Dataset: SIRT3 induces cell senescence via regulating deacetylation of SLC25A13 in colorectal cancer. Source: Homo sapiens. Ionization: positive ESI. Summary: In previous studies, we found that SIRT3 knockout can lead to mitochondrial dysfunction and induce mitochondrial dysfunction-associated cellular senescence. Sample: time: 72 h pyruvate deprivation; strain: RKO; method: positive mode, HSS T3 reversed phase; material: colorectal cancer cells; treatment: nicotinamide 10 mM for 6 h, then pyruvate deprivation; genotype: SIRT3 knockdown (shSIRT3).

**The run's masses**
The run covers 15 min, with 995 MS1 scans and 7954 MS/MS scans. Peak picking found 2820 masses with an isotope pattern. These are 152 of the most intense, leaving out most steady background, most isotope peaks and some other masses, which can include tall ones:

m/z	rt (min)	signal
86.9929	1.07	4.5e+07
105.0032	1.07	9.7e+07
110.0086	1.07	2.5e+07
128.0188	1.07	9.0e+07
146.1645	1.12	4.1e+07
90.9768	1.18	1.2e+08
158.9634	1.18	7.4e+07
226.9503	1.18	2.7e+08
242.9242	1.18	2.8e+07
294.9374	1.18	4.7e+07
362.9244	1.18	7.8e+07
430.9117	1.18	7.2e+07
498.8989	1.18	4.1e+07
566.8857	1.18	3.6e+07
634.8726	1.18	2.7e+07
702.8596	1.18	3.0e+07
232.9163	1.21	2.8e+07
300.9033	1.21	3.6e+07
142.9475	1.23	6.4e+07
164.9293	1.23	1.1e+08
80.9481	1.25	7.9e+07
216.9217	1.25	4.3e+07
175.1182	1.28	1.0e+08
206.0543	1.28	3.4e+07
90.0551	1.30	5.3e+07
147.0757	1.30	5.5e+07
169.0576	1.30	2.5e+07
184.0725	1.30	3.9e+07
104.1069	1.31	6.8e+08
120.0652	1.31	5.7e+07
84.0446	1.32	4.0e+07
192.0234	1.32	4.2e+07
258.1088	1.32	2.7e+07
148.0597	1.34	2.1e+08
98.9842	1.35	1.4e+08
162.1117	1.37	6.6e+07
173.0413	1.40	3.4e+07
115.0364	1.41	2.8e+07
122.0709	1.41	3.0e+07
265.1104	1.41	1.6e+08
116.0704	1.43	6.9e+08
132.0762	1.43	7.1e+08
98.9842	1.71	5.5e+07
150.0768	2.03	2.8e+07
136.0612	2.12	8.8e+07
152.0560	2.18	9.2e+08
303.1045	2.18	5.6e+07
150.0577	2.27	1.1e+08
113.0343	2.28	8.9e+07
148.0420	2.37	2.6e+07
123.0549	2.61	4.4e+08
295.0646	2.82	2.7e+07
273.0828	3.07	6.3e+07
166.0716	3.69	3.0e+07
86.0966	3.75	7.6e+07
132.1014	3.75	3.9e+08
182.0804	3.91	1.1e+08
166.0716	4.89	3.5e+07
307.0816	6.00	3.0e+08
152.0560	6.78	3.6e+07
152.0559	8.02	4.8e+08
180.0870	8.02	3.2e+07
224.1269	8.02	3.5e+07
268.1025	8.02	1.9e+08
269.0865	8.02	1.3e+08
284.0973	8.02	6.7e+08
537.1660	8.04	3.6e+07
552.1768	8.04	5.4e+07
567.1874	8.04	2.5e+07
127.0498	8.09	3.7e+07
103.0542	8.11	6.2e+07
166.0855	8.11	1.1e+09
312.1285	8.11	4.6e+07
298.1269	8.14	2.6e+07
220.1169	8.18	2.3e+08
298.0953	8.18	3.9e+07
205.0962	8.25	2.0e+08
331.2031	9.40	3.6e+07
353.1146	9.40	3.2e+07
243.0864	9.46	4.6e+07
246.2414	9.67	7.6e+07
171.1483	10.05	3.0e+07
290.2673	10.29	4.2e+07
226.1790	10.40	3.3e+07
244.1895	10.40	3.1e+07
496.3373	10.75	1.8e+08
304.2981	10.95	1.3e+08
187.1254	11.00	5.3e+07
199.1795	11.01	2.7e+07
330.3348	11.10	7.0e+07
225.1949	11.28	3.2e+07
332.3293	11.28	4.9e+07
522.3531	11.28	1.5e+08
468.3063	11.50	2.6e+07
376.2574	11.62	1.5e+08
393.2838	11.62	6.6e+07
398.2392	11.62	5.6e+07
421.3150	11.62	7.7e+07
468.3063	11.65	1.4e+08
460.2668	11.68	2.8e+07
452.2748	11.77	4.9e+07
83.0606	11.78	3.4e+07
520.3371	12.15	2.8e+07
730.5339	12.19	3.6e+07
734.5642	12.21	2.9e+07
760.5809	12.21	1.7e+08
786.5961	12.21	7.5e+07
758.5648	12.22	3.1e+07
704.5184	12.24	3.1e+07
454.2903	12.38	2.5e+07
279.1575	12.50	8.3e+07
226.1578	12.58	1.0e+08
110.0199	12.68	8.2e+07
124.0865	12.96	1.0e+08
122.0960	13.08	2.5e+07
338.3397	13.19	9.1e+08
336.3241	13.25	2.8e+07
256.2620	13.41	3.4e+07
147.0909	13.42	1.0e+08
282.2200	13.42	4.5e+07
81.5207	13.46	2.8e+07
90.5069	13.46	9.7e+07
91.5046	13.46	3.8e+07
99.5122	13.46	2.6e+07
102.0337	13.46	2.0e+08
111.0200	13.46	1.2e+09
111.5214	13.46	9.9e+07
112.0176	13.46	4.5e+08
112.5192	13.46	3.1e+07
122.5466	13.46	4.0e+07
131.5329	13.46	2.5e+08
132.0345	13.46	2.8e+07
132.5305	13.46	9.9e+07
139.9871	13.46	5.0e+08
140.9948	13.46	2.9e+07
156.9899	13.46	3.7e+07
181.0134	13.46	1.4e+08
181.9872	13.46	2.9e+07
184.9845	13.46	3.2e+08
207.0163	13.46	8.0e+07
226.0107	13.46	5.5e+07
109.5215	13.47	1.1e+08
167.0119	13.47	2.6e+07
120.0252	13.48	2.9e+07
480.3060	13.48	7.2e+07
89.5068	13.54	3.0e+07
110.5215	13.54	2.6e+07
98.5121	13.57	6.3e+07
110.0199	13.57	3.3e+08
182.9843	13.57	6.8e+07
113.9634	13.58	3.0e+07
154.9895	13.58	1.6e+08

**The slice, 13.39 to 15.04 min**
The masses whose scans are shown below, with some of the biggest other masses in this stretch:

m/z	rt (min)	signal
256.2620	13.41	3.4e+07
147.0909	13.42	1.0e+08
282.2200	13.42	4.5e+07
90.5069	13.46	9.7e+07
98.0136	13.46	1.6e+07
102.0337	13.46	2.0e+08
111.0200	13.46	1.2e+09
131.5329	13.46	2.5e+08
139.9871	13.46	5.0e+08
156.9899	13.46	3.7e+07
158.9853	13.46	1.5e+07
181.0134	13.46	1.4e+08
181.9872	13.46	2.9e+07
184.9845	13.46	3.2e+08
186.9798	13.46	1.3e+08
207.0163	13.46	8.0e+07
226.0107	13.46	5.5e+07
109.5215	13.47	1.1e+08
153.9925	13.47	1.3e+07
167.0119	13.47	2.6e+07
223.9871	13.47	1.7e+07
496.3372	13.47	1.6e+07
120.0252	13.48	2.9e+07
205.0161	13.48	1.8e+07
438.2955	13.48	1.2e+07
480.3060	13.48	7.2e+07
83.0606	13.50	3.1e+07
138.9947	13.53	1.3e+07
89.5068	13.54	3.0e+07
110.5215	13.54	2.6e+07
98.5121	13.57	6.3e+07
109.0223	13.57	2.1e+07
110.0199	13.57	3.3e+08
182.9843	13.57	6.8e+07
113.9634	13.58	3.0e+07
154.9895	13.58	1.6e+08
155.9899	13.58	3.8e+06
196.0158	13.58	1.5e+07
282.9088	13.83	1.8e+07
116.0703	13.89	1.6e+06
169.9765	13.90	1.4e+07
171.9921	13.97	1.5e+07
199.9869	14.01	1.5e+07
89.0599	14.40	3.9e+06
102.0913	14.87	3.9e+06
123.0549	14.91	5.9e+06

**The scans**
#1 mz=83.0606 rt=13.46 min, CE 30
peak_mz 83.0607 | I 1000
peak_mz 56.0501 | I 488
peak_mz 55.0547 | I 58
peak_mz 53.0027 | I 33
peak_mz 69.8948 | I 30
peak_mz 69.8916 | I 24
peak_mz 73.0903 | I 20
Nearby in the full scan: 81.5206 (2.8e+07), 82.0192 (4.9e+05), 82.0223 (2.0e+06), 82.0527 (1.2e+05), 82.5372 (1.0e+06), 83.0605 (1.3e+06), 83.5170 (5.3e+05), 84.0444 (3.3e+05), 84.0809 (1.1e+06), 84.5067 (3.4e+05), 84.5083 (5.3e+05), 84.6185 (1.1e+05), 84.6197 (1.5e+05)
C4H7N2+; most likely C4H6N2 as [M+H]+. No structure assigned. The spectrum may be mixed.
Peak assignments: 56.0501 C3H6N+; 83.0607 C4H7N2+ (precursor)
Structure candidates for C4H6N2 [M+H]+, most likely first: Fomepizole, Cc1cn[nH]c1 (23%); 4-methylimidazole, Cc1cnc[nH]1 (6%); 1-Methylimidazole, Cn1ccnc1 (5%); 2-Methylimidazole, Cc1ncc[nH]1 (4%); not listed (62%)

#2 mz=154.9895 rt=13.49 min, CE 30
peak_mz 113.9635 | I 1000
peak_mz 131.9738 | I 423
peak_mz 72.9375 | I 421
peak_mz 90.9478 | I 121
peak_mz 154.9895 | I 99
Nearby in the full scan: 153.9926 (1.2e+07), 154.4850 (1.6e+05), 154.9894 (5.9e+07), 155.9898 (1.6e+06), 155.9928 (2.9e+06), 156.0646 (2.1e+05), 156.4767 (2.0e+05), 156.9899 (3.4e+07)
Reads as inorganic or metal-containing ion.

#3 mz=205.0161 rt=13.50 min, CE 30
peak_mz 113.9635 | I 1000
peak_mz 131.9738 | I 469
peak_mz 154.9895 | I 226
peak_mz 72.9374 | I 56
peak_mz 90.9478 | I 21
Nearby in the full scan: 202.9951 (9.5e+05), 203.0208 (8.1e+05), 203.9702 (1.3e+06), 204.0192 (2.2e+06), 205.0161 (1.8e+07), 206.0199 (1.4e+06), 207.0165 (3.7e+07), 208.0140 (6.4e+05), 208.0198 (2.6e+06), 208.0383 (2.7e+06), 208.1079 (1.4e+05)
Reads as inorganic or metal-containing ion.

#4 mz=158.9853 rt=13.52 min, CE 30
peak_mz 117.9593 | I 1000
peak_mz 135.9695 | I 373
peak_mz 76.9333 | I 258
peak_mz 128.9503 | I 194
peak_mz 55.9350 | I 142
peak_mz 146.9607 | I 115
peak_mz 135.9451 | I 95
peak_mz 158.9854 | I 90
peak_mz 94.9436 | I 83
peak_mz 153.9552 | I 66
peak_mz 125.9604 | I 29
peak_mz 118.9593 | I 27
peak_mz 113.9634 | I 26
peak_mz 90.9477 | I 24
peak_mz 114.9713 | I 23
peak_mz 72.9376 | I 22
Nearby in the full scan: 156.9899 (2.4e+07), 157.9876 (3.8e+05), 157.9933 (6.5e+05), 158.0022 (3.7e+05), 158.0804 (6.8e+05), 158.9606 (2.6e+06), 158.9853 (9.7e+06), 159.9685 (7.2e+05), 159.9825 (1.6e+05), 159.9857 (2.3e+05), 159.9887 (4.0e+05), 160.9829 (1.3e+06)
Reads as inorganic or metal-containing ion.

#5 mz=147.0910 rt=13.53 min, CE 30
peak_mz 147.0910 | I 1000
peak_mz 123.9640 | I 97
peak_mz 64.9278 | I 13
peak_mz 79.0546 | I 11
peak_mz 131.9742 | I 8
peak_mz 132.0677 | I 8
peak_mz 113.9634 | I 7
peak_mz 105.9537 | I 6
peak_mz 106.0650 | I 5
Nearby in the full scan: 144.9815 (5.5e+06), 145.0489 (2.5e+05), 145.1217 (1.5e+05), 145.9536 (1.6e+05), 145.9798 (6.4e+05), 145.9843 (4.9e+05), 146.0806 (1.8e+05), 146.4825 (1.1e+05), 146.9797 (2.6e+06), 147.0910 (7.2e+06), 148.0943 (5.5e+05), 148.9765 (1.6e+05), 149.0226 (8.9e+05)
Reads as inorganic or metal-containing ion.

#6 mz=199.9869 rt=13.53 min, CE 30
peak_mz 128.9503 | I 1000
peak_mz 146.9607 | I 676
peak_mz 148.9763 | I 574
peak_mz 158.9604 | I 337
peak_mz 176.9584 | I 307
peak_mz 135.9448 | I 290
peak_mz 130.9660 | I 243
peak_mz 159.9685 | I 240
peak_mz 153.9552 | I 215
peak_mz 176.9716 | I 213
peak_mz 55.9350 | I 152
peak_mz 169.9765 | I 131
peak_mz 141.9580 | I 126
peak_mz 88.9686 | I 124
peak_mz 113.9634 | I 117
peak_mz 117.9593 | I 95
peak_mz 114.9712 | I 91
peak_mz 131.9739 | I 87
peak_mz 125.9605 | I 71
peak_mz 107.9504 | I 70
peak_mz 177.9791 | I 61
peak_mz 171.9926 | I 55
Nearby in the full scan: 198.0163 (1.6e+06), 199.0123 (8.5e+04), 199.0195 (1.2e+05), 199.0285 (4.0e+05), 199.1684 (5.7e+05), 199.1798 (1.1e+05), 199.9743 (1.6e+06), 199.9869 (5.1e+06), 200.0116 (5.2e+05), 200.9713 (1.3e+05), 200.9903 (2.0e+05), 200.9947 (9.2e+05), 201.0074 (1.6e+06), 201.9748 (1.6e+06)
Reads as inorganic or metal-containing ion.

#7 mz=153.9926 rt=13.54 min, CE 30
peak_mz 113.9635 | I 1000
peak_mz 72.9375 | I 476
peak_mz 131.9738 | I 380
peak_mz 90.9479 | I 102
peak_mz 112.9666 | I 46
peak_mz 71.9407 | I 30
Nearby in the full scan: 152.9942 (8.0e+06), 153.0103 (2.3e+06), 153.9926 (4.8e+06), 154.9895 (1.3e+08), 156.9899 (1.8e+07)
Reads as inorganic or metal-containing ion.

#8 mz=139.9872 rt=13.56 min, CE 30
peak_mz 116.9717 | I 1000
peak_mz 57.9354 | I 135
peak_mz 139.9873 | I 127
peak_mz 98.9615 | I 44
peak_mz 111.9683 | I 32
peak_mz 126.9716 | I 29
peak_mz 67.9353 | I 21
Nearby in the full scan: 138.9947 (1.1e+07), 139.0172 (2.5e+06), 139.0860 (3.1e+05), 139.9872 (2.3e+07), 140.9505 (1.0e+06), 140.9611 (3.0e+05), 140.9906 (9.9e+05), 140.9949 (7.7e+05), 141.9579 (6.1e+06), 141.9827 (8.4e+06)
Reads as inorganic or metal-containing ion.

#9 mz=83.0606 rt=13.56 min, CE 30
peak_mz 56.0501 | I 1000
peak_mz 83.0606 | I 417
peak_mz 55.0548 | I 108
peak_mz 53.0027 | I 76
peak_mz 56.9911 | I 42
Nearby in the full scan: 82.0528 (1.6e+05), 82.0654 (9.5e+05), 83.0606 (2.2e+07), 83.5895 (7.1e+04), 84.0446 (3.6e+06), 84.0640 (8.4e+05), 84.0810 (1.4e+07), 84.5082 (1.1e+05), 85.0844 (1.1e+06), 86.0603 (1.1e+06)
C4H7N2+; most likely C4H6N2 as [M+H]+. No structure assigned.
Peak assignments: 56.0501 C3H6N+; 83.0606 C4H7N2+ (precursor)
Structure candidates for C4H6N2 [M+H]+, most likely first: Fomepizole, Cc1cn[nH]c1 (23%); 4-methylimidazole, Cc1cnc[nH]1 (6%); 1-Methylimidazole, Cn1ccnc1 (5%); 2-Methylimidazole, Cc1ncc[nH]1 (4%); not listed (62%)

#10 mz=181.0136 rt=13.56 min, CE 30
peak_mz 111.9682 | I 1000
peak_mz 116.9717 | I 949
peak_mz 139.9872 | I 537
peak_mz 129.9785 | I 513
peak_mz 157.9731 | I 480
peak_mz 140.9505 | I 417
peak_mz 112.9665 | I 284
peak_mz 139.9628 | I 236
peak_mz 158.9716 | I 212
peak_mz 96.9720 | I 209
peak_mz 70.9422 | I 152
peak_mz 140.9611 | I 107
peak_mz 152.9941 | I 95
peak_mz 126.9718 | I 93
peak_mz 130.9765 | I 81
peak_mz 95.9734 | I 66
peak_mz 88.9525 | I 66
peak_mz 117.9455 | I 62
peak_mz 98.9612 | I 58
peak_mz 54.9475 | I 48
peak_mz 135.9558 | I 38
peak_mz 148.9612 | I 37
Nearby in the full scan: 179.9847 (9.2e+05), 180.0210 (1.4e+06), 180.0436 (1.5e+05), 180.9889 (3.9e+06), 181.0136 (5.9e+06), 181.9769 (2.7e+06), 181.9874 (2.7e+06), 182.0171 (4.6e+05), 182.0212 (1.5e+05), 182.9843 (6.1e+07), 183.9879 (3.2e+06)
Reads as inorganic or metal-containing ion.

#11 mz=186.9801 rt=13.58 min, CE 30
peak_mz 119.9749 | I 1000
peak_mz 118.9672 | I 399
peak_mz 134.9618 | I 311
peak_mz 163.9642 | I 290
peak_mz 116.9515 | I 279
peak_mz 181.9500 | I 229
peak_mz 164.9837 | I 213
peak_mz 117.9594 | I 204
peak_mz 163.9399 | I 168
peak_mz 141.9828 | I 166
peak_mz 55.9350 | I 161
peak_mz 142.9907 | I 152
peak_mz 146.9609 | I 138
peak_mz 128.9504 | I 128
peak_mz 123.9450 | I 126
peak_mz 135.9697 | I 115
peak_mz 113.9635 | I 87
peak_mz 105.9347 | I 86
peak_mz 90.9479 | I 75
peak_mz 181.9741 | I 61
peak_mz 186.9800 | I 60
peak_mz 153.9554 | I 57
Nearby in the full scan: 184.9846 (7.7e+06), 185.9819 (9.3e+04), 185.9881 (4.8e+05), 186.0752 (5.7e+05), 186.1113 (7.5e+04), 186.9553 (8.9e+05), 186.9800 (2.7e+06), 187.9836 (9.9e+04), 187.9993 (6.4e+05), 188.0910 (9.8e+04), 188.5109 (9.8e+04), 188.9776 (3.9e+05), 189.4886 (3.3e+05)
Reads as inorganic or metal-containing ion.

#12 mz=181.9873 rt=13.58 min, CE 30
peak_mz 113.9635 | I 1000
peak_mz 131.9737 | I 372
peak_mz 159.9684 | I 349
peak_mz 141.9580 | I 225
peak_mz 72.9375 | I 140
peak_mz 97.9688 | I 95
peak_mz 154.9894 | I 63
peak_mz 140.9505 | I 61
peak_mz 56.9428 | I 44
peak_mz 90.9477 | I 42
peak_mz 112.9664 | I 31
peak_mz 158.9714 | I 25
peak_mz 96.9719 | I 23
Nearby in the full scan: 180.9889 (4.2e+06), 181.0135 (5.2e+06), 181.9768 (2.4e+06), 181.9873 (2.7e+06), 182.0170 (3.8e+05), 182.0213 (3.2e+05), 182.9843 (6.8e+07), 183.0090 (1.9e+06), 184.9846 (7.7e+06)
Reads as inorganic or metal-containing ion. The spectrum may be mixed.

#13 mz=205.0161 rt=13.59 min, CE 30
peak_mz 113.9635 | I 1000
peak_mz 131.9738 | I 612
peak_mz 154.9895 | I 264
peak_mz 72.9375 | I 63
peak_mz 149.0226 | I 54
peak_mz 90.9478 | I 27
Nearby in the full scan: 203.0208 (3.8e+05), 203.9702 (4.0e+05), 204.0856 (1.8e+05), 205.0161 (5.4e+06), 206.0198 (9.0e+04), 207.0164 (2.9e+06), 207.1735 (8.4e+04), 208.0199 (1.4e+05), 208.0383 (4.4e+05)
Reads as inorganic or metal-containing ion.

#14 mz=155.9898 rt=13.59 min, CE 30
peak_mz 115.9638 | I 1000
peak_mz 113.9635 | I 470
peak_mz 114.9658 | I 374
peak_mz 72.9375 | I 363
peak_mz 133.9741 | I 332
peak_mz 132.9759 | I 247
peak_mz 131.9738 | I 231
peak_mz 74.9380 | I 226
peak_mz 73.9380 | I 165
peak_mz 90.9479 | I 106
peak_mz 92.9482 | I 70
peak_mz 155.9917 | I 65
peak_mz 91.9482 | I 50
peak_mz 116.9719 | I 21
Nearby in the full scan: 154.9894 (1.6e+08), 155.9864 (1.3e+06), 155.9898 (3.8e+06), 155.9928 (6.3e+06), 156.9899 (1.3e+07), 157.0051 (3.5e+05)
Reads as inorganic or metal-containing ion.

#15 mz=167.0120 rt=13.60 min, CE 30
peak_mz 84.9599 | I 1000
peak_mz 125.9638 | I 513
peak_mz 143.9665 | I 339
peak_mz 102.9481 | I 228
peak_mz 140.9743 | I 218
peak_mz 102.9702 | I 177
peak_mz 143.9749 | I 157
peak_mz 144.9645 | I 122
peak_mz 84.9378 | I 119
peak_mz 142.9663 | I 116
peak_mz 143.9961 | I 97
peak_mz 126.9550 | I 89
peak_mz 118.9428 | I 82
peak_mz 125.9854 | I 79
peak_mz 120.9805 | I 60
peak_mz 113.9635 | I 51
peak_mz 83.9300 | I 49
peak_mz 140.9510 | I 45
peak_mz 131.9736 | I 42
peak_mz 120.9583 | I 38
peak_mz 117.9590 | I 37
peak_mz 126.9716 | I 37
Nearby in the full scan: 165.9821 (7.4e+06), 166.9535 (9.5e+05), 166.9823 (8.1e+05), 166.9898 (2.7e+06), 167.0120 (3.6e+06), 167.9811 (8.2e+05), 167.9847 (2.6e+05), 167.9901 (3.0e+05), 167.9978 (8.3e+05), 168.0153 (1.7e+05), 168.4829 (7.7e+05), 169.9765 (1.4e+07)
Reads as inorganic or metal-containing ion. The spectrum may be mixed.

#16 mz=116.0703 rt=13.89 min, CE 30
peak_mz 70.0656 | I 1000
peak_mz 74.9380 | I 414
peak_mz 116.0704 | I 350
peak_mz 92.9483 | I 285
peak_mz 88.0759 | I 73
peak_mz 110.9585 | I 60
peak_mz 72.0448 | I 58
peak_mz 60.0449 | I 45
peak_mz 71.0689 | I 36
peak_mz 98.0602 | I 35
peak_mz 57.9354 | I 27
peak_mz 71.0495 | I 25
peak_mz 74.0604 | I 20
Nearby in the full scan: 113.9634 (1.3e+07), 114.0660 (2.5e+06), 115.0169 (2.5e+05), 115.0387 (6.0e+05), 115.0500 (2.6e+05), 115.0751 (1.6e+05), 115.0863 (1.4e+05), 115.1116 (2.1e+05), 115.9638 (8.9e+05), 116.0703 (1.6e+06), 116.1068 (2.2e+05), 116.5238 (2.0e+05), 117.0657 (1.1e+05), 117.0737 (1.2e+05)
Likely Proline, O=C(O)C1CCCN1 or a close isomer (C5H9NO2, [M+H]+).
Peak assignments: 60.0449 C2H6NO+; 70.0656 C4H8N+; 72.0448 C3H6NO+; 88.0759 C4H10NO+; 116.0704 C5H10NO2+ (precursor)
Structure candidates for C5H9NO2 [M+H]+, most likely first: Proline, O=C(O)C1CCCN1 (47%); not listed (53%)

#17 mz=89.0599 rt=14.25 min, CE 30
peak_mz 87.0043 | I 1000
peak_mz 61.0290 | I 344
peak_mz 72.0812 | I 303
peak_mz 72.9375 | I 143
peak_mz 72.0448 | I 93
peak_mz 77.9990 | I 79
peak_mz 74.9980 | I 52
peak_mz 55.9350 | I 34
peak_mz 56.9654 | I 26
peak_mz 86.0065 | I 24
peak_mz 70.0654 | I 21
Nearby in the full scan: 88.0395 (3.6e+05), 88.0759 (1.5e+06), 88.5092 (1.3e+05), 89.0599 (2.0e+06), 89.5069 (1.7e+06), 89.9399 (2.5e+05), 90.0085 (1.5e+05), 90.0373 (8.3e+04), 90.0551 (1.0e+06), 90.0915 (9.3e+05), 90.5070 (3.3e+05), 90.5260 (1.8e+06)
Mass differences fit C2H4 to 61.0290. Formula: undetermined. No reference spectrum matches. The spectrum may be mixed.

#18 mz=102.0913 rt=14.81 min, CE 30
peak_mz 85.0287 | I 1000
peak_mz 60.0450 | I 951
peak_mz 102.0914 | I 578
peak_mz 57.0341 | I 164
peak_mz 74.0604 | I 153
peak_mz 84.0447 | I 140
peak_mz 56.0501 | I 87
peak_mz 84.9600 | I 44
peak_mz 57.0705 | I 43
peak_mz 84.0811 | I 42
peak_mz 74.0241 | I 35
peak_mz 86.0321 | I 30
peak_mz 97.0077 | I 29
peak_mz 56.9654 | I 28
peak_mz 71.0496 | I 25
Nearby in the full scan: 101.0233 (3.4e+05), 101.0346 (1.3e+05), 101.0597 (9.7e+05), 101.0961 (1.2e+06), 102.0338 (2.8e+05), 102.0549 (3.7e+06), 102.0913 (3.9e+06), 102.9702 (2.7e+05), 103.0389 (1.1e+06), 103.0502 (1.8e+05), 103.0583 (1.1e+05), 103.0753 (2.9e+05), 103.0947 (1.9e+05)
The ion is C5H12NO+. The spectrum may be mixed.
Peak assignments: 56.0501 C3H6N+; 57.0341 C3H5O+; 57.0705 C4H9+; 60.0450 C2H6NO+; 74.0604 C3H8NO+; 84.0811 C5H10N+; 102.0914 C5H12NO+ (precursor)

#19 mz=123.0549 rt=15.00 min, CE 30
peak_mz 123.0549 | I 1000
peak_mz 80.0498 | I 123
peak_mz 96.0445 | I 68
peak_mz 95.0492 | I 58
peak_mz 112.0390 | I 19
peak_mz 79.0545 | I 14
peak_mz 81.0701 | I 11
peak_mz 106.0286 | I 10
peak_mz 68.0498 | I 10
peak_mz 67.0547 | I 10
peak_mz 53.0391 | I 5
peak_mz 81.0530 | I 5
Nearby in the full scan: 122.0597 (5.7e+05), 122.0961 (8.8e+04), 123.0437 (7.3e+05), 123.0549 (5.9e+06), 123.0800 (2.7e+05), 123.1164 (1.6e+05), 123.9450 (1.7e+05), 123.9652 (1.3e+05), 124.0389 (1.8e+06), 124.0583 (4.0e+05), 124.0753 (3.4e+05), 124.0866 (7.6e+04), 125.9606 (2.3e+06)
[M+H]+ of C6H6N2O; a weak lead is Nicotinamide, NC(=O)c1cccnc1 or something close to it. Likely class: Pyridines and derivatives.
Peak assignments: 53.0391 C4H5+; 67.0547 C5H7+; 68.0498 C4H6N+; 80.0498 C5H6N+; 96.0445 C5H6NO+; 106.0286 C6H4NO+; 123.0549 C6H7N2O+ (precursor)
Structure candidates for C6H6N2O [M+H]+, most likely first: Nicotinamide, NC(=O)c1cccnc1 (41%); not listed (59%)

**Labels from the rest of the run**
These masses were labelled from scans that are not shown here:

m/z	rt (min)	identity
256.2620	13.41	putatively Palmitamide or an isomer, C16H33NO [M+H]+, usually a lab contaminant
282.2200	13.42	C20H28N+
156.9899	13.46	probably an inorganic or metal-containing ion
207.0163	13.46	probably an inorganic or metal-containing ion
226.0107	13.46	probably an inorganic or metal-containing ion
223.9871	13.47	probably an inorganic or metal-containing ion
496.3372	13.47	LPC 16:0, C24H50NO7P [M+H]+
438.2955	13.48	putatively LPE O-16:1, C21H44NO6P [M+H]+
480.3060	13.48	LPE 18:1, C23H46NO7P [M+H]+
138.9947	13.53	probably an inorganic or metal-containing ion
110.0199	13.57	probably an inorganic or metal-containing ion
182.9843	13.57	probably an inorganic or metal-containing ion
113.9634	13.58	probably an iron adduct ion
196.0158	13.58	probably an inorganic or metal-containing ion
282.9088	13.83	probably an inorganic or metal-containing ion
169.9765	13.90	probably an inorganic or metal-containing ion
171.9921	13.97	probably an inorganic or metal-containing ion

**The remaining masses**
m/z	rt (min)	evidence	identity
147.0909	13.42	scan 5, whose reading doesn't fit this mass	not assigned
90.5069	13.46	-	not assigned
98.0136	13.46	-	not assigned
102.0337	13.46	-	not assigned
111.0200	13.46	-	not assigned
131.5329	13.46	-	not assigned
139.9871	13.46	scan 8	probably an inorganic or metal-containing ion
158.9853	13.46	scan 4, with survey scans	probably an isotope peak of 156.9899
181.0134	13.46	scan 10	probably an inorganic or metal-containing ion
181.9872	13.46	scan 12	probably an inorganic or metal-containing ion
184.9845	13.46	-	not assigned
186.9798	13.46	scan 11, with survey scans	probably an isotope peak of 184.9845
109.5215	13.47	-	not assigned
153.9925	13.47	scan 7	probably an inorganic or metal-containing ion
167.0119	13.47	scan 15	probably an inorganic or metal-containing ion
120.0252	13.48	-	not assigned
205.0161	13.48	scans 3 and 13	probably an inorganic or metal-containing ion
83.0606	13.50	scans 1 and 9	probably C4H6N2 [M+H]+ (the spectrum may be mixed)
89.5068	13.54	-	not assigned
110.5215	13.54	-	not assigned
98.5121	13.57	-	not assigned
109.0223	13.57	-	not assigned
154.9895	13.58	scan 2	probably an inorganic or metal-containing ion
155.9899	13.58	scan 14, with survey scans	probably an isotope peak of 154.9895
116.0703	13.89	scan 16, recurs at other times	likely Proline or an isomer, C5H9NO2 [M+H]+ (perhaps background, or a peak's tail)
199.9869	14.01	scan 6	probably an inorganic or metal-containing ion
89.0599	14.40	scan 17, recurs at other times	not assigned (perhaps background, or a peak's tail)
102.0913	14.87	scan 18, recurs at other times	C5H12NO+ (the spectrum may be mixed) (perhaps background, or a peak's tail)
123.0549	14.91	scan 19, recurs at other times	tentatively Nicotinamide or an isomer, C6H6N2O [M+H]+ (perhaps background, or a peak's tail)